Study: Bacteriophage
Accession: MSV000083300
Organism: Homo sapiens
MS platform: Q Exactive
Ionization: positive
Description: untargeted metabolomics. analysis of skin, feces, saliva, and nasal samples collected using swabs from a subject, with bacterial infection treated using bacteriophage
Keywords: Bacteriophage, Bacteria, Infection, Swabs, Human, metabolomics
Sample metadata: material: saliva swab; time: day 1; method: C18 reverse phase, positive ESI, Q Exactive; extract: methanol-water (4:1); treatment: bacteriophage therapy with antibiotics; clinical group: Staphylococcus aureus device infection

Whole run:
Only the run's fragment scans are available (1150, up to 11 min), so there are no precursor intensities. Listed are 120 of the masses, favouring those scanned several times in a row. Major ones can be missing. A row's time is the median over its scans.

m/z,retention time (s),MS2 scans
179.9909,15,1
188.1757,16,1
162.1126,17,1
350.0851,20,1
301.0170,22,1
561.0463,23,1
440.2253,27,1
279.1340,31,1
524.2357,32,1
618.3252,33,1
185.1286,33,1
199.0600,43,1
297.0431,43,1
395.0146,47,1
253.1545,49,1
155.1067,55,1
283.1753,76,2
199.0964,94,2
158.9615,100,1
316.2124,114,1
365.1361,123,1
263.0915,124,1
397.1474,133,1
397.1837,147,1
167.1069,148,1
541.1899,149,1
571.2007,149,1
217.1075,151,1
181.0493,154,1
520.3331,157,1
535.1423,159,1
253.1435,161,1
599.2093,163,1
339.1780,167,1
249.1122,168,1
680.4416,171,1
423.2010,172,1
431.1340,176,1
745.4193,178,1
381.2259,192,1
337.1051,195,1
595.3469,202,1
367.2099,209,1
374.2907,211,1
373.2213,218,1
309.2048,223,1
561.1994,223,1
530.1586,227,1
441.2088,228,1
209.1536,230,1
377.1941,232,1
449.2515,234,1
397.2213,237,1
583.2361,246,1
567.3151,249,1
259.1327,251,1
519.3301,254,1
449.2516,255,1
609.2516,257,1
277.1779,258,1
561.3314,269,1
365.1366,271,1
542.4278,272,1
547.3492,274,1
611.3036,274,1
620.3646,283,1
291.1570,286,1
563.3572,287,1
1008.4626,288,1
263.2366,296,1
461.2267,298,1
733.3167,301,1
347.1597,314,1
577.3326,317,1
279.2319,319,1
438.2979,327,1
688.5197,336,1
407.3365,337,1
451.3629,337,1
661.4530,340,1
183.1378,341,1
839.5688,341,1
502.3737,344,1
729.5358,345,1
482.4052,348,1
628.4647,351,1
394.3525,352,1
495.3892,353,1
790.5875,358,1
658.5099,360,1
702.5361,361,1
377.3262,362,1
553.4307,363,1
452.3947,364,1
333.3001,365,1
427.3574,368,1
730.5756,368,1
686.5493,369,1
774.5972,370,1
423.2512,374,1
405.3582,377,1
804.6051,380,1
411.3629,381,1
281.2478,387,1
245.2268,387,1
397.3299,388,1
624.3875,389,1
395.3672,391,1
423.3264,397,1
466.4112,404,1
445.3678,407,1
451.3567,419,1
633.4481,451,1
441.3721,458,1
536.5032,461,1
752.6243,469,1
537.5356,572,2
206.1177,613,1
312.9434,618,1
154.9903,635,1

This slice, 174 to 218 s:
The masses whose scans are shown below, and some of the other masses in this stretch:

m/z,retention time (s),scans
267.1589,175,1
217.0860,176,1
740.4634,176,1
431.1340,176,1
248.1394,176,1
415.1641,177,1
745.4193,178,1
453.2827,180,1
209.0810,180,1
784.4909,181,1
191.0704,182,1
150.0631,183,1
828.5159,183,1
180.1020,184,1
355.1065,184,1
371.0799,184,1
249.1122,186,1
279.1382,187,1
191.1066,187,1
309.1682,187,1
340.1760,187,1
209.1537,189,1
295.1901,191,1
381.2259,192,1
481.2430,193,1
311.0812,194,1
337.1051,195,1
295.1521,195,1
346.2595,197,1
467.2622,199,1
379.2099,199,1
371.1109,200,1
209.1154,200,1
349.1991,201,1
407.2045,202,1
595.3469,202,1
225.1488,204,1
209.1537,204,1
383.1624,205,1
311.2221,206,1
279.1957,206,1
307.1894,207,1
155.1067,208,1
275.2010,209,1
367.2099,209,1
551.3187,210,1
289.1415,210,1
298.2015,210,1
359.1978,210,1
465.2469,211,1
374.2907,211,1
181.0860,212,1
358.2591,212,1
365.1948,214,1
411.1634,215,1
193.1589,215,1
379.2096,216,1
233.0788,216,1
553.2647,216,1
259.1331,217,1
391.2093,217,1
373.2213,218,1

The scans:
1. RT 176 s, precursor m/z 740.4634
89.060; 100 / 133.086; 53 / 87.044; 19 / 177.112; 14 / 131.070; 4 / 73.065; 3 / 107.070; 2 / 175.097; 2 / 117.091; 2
Likely HO-PEG16-OH, OCCOCCOCCOCCOCCOCCOCCOCCOCCOCCOCCOCCOCCOCCOCCOCCO (C32H66O17, [M+NH4]+). Class: Organooxygen compounds.
Fragment ions:
  177.112 = C8H17O4+ from *CCOCCOCCOCCO
  133.086 = C6H13O3+ from *CCOCCOCCO
  131.070 = C6H11O3+
  89.060 = C4H9O2+ from *CCOCCO
  87.044 = C4H7O2+
Candidates for C32H66O17 [M+NH4]+, with the chance of each:
  HO-PEG16-OH, OCCOCCOCCOCCOCCOCCOCCOCCOCCOCCOCCOCCOCCOCCOCCOCCO: 0.84
  none of these: 0.16

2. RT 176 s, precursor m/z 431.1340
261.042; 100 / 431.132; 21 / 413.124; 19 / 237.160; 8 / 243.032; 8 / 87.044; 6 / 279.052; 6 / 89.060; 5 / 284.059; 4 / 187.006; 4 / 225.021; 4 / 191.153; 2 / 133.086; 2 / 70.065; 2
Ion formula C22H23O9+; adduct and structure open. A better scan would help confirm this. Much of the strong signal is not assigned to this ion.

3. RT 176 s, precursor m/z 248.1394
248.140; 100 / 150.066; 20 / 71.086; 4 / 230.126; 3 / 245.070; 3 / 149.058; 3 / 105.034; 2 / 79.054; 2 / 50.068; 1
[M+H]+ of C13H17N3O2; best candidate, uncertain: 3,N4-4-Oxo-(2E)-nonenal-cytosine, CCCCCC(=O)Cc1cnc2cc[nH]c(=O)n12.
Fragment ions:
  248.140 = C13H18N3O2+ precursor
  150.066 = C7H8N3O+ loss of C6H10O
  149.058 = C7H7N3O+•
  105.034 = C7H5O+
  79.054 = C6H7+
  71.086 = C5H11+
Candidates for C13H17N3O2 [M+H]+, with the chance of each:
  3,N4-4-Oxo-(2E)-nonenal-cytosine, CCCCCC(=O)Cc1cnc2cc[nH]c(=O)n12: 0.52
  2-ethyl-N-(2-oxo-1,3-dihydrobenzimidazol-5-yl)butanamide, CCC(CC)C(=O)Nc1ccc2[nH]c(=O)[nH]c2c1: 0.09
  N-(2-oxo-1,3-dihydrobenzimidazol-5-yl)hexanamide, CCCCCC(=O)Nc1ccc2[nH]c(=O)[nH]c2c1: 0.07
  none of these: 0.32

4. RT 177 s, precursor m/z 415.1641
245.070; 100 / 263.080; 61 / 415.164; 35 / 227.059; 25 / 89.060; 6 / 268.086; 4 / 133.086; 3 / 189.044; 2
Fragments with one fitting formula: 89.060 C4H9O2+. Tentative formulas, best first: C16H33O8P2+, score 0.47; C21H29NaO5P+, score 0.09. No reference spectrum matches.

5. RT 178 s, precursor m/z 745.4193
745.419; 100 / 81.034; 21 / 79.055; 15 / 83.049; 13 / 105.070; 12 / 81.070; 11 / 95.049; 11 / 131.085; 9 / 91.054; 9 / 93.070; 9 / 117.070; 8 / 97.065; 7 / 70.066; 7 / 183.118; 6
Appears at about the same time as scan 1, and together they fit one molecule, C32H66O17, as [M+NH4]+ there and [M+Na]+ here. Going by this scan only: Fragments with one fitting formula: 131.085 C10H11+, 117.070 C9H9+, 105.070 C8H9+, 97.065 C6H9O+, 95.049 C6H7O+, 93.070 C7H9+, 91.054 C7H7+, 83.049 C5H7O+, 81.070 C6H9+, 81.034 C5H5O+, 79.055 C6H7+, 70.066 C4H8N+. No confident formula. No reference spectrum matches.

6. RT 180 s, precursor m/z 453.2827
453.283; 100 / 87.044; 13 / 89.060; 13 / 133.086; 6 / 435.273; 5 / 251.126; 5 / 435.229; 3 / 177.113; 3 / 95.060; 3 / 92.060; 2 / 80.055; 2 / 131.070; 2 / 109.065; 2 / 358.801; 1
Losses from the precursor: H2O to 435.273. Fragments with one fitting formula: 133.086 C6H13O3+, 131.070 C6H11O3+, 109.065 C7H9O+, 95.060 C5H7N2+, 89.060 C4H9O2+, 87.044 C4H7O2+. Tentative formulas, best first: C23H42NaO7+, score 0.40. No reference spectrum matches.

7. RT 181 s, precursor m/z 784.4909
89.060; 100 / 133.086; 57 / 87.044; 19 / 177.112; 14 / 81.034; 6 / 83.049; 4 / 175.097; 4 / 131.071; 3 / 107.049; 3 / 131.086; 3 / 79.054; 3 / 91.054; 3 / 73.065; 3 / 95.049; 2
Likely HO-PEG17-OH, OCCOCCOCCOCCOCCOCCOCCOCCOCCOCCOCCOCCOCCOCCOCCOCCOCCO (C34H70O18, [M+NH4]+). Class: Organooxygen compounds.
Fragment ions:
  177.112 = C8H17O4+ from *CCOCCOCCOCCO
  175.097 = C8H15O4+
  133.086 = C6H13O3+ from *CCOCCOCCO
  89.060 = C4H9O2+ from *CCOCCO
  87.044 = C4H7O2+
  83.049 = C5H7O+
  81.034 = C5H5O+
Candidates for C34H70O18 [M+NH4]+, with the chance of each:
  HO-PEG17-OH, OCCOCCOCCOCCOCCOCCOCCOCCOCCOCCOCCOCCOCCOCCOCCOCCOCCO: 0.86
  none of these: 0.14

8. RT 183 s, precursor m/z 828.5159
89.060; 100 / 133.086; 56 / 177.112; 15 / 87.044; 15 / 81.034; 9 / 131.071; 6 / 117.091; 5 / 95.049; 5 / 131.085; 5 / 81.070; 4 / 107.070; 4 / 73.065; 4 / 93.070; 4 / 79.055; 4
[M+NH4]+ of C36H74O19; best candidate, uncertain: OCCOCCOCCOCCOCCOCCOCCOCCOCCOCCOCCOCCOCCOCCOCCOCCOCCOCCO. Class: Organooxygen compounds.
Fragment ions:
  177.112 = C8H17O4+
  133.086 = C6H13O3+
  131.085 = C10H11+
  131.071 = C6H11O3+
  117.091 = C6H13O2+
  107.070 = C4H11O3+
  95.049 = C6H7O+
  89.060 = C4H9O2+
  87.044 = C4H7O2+
  81.070 = C6H9+
  81.034 = C5H5O+
  73.065 = C4H9O+
Candidates for C36H74O19 [M+NH4]+, with the chance of each:
  OCCOCCOCCOCCOCCOCCOCCOCCOCCOCCOCCOCCOCCOCCOCCOCCOCCOCCO: 0.68
  none of these: 0.32

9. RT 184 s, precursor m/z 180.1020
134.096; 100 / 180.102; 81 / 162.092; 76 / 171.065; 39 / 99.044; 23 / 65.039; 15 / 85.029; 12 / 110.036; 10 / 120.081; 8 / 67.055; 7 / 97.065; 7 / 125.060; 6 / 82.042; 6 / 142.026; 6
Ion C10H14NO2+, likely [M+H]+ of C10H13NO2; structure open.
Fragment ions:
  180.102 = C10H14NO2+ precursor
  162.092 = C10H12NO+ loss of H2O
  134.096 = C9H12N+ loss of CH2O2
  125.060 = C7H9O2+ loss of C3H5N
  120.081 = C8H10N+ loss of C2H4O2
  99.044 = C5H7O2+ loss of C5H7N
  97.065 = C6H9O+ loss of C4H5NO
  85.029 = C4H5O2+ loss of C6H9N
  67.055 = C5H7+
  65.039 = C5H5+

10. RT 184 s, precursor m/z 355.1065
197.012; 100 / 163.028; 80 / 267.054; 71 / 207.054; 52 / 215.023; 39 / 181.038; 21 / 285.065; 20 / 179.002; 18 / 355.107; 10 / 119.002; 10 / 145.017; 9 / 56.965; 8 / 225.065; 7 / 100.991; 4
Likely metal adduct ion.

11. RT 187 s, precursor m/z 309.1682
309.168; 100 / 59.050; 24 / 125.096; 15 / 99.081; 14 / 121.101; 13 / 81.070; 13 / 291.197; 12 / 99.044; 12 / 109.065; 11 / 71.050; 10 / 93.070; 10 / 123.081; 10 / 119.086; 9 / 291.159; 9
Tentative composition C17H25O5+. This spectrum alone may not be enough to confirm it.
Fragment ions:
  309.168 = C17H25O5+ precursor
  291.159 = C17H23O4+ loss of H2O
  125.096 = C8H13O+
  123.081 = C8H11O+
  121.101 = C9H13+
  119.086 = C9H11+
  109.065 = C7H9O+
  99.081 = C6H11O+
  99.044 = C5H7O2+
  93.070 = C7H9+
  81.070 = C6H9+
  71.050 = C4H7O+
  59.050 = C3H7O+

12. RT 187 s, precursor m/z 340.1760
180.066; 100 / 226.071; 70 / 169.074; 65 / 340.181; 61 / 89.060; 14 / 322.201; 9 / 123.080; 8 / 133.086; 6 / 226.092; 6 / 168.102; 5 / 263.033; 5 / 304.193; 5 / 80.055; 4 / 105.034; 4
Tentative formulas, best first: C17H26NO6+, score 0.72. Assuming C17H26NO6+: fragment formulas: 226.071 C10H12NO5+, 180.066 C9H10NO3+, 168.102 C9H14NO2+, 133.086 C6H13O3+, 123.080 C8H11O+, 105.034 C7H5O+, 89.060 C4H9O2+. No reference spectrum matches.

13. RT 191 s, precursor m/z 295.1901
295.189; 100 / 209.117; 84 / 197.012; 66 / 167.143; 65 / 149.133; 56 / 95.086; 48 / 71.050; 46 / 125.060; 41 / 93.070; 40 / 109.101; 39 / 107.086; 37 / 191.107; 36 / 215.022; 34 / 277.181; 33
Ion C17H27O4+, likely [M+H]+ of C17H26O4; structure open.
Fragment ions:
  295.189 = C17H27O4+ precursor
  209.117 = C12H17O3+ loss of C5H10O
  191.107 = C12H15O2+
  167.143 = C11H19O+
  149.133 = C11H17+
  125.060 = C7H9O2+
  109.101 = C8H13+
  107.086 = C8H11+
  95.086 = C7H11+
  93.070 = C7H9+
  71.050 = C4H7O+

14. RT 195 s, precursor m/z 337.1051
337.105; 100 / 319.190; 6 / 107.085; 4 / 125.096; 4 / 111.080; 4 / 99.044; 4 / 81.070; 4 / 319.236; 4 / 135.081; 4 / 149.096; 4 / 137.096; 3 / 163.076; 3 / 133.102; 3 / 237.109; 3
Fragments with one fitting formula: 149.096 C10H13O+, 135.081 C9H11O+, 133.102 C10H13+, 111.080 C7H11O+, 107.085 C8H11+, 99.044 C5H7O2+, 81.070 C6H9+. No confident formula. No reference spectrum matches.

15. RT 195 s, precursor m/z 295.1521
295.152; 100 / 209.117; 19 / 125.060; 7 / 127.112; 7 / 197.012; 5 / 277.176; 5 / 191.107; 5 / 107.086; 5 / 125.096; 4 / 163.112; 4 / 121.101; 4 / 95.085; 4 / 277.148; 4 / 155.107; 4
Tentative composition C14H24NaO5+. This spectrum alone may not be enough to confirm it.
Fragment ions:
  295.152 = C14H24NaO5+ precursor
  209.117 = C12H17O3+
  191.107 = C12H15O2+
  163.112 = C11H15O+
  155.107 = C9H15O2+
  127.112 = C8H15O+
  125.096 = C8H13O+
  125.060 = C7H9O2+
  121.101 = C9H13+
  107.086 = C8H11+
  95.085 = C7H11+

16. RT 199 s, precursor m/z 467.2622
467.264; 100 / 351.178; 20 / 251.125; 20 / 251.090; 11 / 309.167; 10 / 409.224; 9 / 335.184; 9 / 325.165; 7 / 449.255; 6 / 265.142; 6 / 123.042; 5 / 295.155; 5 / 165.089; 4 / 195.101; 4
Ion C23H40NaO8+, likely [M+Na]+ of C23H40O8; structure open.
Fragment ions:
  467.264 = C23H40NaO8+ precursor
  351.178 = C17H28NaO6+
  335.184 = C17H28NaO5+
  325.165 = C17H25O6+
  309.167 = C15H26NaO5+
  295.155 = C16H23O5+
  265.142 = C13H22NaO4+
  251.125 = C12H20NaO4+
  251.090 = C11H16NaO5+
  165.089 = C8H14NaO2+
  123.042 = C5H8NaO2+

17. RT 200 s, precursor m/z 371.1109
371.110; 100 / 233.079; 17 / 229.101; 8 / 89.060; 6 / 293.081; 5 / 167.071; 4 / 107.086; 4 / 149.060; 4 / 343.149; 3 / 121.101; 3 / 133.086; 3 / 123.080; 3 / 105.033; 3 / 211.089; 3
Tentative composition C18H20NaO7+. A better scan would help confirm this.
Fragment ions:
  371.110 = C18H20NaO7+ precursor
  293.081 = C18H13O4+
  233.079 = C11H14NaO4+
  167.071 = C9H11O3+
  149.060 = C9H9O2+
  133.086 = C6H13O3+
  123.080 = C8H11O+
  121.101 = C9H13+
  107.086 = C8H11+
  105.033 = C7H5O+
  89.060 = C4H9O2+

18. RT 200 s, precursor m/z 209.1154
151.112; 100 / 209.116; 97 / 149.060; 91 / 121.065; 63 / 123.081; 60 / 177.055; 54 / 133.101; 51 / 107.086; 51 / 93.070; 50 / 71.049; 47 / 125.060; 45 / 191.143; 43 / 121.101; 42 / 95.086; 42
Tentative composition C10H18NaO3+. This spectrum alone may not be enough to confirm it.
Fragment ions:
  209.116 = C10H18NaO3+ precursor
  151.112 = C10H15O+
  133.101 = C10H13+
  125.060 = C7H9O2+
  123.081 = C8H11O+
  121.101 = C9H13+
  121.065 = C8H9O+
  107.086 = C8H11+
  95.086 = C7H11+
  93.070 = C7H9+
  71.049 = C4H7O+

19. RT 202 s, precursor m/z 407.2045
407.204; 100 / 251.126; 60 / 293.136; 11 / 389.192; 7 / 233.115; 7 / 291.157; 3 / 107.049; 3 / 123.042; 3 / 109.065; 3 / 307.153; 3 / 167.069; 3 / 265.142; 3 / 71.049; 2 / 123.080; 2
Tentative composition C20H32NaO7+. A better scan would help confirm this.
Fragment ions:
  407.204 = C20H32NaO7+ precursor
  307.153 = C15H24NaO5+
  293.136 = C14H22NaO5+
  291.157 = C15H24NaO4+
  265.142 = C13H22NaO4+
  251.126 = C12H20NaO4+
  233.115 = C12H18NaO3+
  167.069 = C7H12NaO3+
  123.042 = C5H8NaO2+
  109.065 = C7H9O+
  107.049 = C7H7O+
  71.049 = C4H7O+

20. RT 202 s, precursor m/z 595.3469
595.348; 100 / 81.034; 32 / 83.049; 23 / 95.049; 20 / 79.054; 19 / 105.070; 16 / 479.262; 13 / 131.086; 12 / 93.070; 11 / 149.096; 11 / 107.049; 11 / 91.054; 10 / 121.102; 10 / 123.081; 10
Tentative composition C32H51O10+. A better scan would help confirm this.
Fragment ions:
  595.348 = C32H51O10+ precursor
  479.262 = C26H39O8+
  149.096 = C10H13O+
  131.086 = C10H11+
  123.081 = C8H11O+
  121.102 = C9H13+
  107.049 = C7H7O+
  105.070 = C8H9+
  95.049 = C6H7O+
  93.070 = C7H9+
  91.054 = C7H7+
  83.049 = C5H7O+
  81.034 = C5H5O+
  79.054 = C6H7+

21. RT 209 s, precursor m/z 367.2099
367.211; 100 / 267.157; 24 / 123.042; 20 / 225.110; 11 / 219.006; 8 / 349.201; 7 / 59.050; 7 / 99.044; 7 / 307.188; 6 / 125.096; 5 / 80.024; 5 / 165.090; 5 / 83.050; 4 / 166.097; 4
Tentative composition C18H32NaO6+. This ion alone may not settle the call.
Fragment ions:
  367.211 = C18H32NaO6+ precursor
  307.188 = C16H28NaO4+ loss of C2H4O2
  267.157 = C13H24NaO4+
  225.110 = C10H18NaO4+
  165.090 = C10H13O2+
  125.096 = C8H13O+
  123.042 = C5H8NaO2+
  99.044 = C5H7O2+
  83.050 = C5H7O+
  59.050 = C3H7O+

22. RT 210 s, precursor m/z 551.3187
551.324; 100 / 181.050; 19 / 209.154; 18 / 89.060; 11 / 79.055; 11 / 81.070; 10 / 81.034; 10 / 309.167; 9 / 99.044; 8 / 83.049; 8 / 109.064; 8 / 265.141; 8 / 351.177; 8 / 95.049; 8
Fragments with one fitting formula: 99.044 C5H7O2+, 95.049 C6H7O+, 89.060 C4H9O2+, 83.049 C5H7O+, 81.070 C6H9+, 81.034 C5H5O+, 79.055 C6H7+. Tentative formulas, best first: C28H48NaO9+, score 0.19. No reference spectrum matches.

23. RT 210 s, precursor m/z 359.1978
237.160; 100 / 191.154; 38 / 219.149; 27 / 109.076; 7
Fragments with one fitting formula: 109.076 C6H9N2+. Tentative formulas, best first: C20H27N2O4+, score 0.32. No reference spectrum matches.

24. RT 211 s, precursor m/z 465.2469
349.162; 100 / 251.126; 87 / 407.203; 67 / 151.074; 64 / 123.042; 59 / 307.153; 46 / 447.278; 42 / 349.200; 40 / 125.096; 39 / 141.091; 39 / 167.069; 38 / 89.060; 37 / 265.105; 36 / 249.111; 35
Tentative composition C23H38NaO8+.
Fragment ions:
  407.203 = C20H32NaO7+ loss of C3H6O
  349.200 = C18H30NaO5+
  349.162 = C17H26NaO6+
  265.105 = C12H18NaO5+
  251.126 = C12H20NaO4+
  249.111 = C12H18NaO4+
  151.074 = C7H12NaO2+
  141.091 = C8H13O2+
  125.096 = C8H13O+
  123.042 = C5H8NaO2+
  89.060 = C4H9O2+

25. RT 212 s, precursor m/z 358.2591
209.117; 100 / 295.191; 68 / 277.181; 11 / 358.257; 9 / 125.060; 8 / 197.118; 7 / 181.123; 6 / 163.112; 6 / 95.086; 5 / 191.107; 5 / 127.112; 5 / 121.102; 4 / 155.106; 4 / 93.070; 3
Fragments with one fitting formula: 127.112 C8H15O+, 125.060 C7H9O2+, 95.086 C7H11+. Tentative formulas, best first: C19H36NO5+, score 0.47. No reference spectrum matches.

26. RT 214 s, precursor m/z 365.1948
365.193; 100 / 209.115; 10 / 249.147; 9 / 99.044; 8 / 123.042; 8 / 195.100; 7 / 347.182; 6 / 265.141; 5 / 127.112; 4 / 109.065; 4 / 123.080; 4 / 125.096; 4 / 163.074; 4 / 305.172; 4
Fragments with one fitting formula: 127.112 C8H15O+, 125.096 C8H13O+, 123.080 C8H11O+, 109.065 C7H9O+, 99.044 C5H7O2+. No confident formula. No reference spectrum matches.

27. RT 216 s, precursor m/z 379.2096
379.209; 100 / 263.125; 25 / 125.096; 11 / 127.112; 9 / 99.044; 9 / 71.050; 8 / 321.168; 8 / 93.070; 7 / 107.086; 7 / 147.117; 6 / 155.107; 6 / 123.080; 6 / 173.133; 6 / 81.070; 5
Tentative composition C19H32NaO6+. This ion alone may not settle the call.
Fragment ions:
  379.209 = C19H32NaO6+ precursor
  321.168 = C16H26NaO5+ loss of C3H6O
  263.125 = C13H20NaO4+
  173.133 = C13H17+
  155.107 = C9H15O2+
  147.117 = C11H15+
  127.112 = C8H15O+
  125.096 = C8H13O+
  123.080 = C8H11O+
  107.086 = C8H11+
  99.044 = C5H7O2+
  93.070 = C7H9+
  81.070 = C6H9+
  71.050 = C4H7O+

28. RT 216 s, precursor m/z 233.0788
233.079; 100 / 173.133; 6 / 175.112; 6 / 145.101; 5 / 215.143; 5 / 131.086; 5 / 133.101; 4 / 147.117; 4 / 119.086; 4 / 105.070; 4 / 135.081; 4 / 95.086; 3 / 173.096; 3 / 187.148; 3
Tentative composition C11H14NaO4+.
Fragment ions:
  233.079 = C11H14NaO4+ precursor
  135.081 = C9H11O+ loss of C2H3NaO3
  131.086 = C10H11+
  119.086 = C9H11+
  105.070 = C8H9+
  95.086 = C7H11+

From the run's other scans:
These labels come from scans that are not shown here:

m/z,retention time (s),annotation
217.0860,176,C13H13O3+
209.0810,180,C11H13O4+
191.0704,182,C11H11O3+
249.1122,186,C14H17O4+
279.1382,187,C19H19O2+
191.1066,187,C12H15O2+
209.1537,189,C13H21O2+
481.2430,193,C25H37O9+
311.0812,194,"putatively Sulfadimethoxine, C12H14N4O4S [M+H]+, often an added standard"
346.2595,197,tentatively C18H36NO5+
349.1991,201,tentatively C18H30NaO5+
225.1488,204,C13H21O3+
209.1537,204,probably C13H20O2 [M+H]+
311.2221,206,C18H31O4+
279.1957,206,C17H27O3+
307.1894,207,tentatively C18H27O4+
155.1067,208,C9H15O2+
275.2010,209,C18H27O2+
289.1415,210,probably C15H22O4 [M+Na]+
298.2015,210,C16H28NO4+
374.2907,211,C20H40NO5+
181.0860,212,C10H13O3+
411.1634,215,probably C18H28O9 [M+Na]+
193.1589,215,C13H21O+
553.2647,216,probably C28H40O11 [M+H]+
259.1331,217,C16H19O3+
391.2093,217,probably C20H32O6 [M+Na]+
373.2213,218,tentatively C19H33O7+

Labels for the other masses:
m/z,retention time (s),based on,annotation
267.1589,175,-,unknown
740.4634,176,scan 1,"likely HO-PEG16-OH, C32H66O17 [M+NH4]+, usually a lab contaminant"
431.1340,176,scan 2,probably C22H23O9+ (the spectrum may be mixed)
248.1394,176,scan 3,"tentatively 3,N4-4-Oxo-(2E)-nonenal-cytosine, C13H17N3O2 [M+H]+"
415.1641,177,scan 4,unknown
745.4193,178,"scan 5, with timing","probably [M+Na]+ of the molecule that gives 740.4634 (likely HO-PEG16-OH), usually a lab contaminant"
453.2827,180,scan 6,unknown
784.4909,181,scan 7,"likely HO-PEG17-OH, C34H70O18 [M+NH4]+, usually a lab contaminant"
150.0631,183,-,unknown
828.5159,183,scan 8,"tentatively OCCOCCOCCOCCOCCOCCOCCOCCOCCOCCOCCOCCOCCOCCOCCOCCOCCOCCO, C36H74O19 [M+NH4]+, usually a lab contaminant"
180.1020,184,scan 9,probably C10H13NO2 [M+H]+
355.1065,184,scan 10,probably a metal adduct ion
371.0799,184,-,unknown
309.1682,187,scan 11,tentatively C17H25O5+
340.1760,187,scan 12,unknown
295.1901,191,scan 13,probably C17H26O4 [M+H]+
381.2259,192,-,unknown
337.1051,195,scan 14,unknown
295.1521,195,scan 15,tentatively C14H24NaO5+
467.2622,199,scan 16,probably C23H40O8 [M+Na]+
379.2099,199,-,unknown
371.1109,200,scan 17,tentatively C18H20NaO7+
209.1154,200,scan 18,tentatively C10H18NaO3+
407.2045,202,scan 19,tentatively C20H32NaO7+
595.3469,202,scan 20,tentatively C32H51O10+
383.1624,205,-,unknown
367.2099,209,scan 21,tentatively C18H32NaO6+
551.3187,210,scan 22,unknown
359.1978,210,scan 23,unknown
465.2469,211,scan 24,tentatively C23H38NaO8+
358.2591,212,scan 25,unknown
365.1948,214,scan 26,unknown
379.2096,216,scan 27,tentatively C19H32NaO6+
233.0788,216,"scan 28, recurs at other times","tentatively C11H14NaO4+ (perhaps background, or a peak's tail)"

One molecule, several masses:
- At 176 s, 2 masses probably come from one molecule, likely HO-PEG16-OH (C32H66O17), usually a lab contaminant: 740.4634 [M+NH4]+ and 745.4193 [M+Na]+.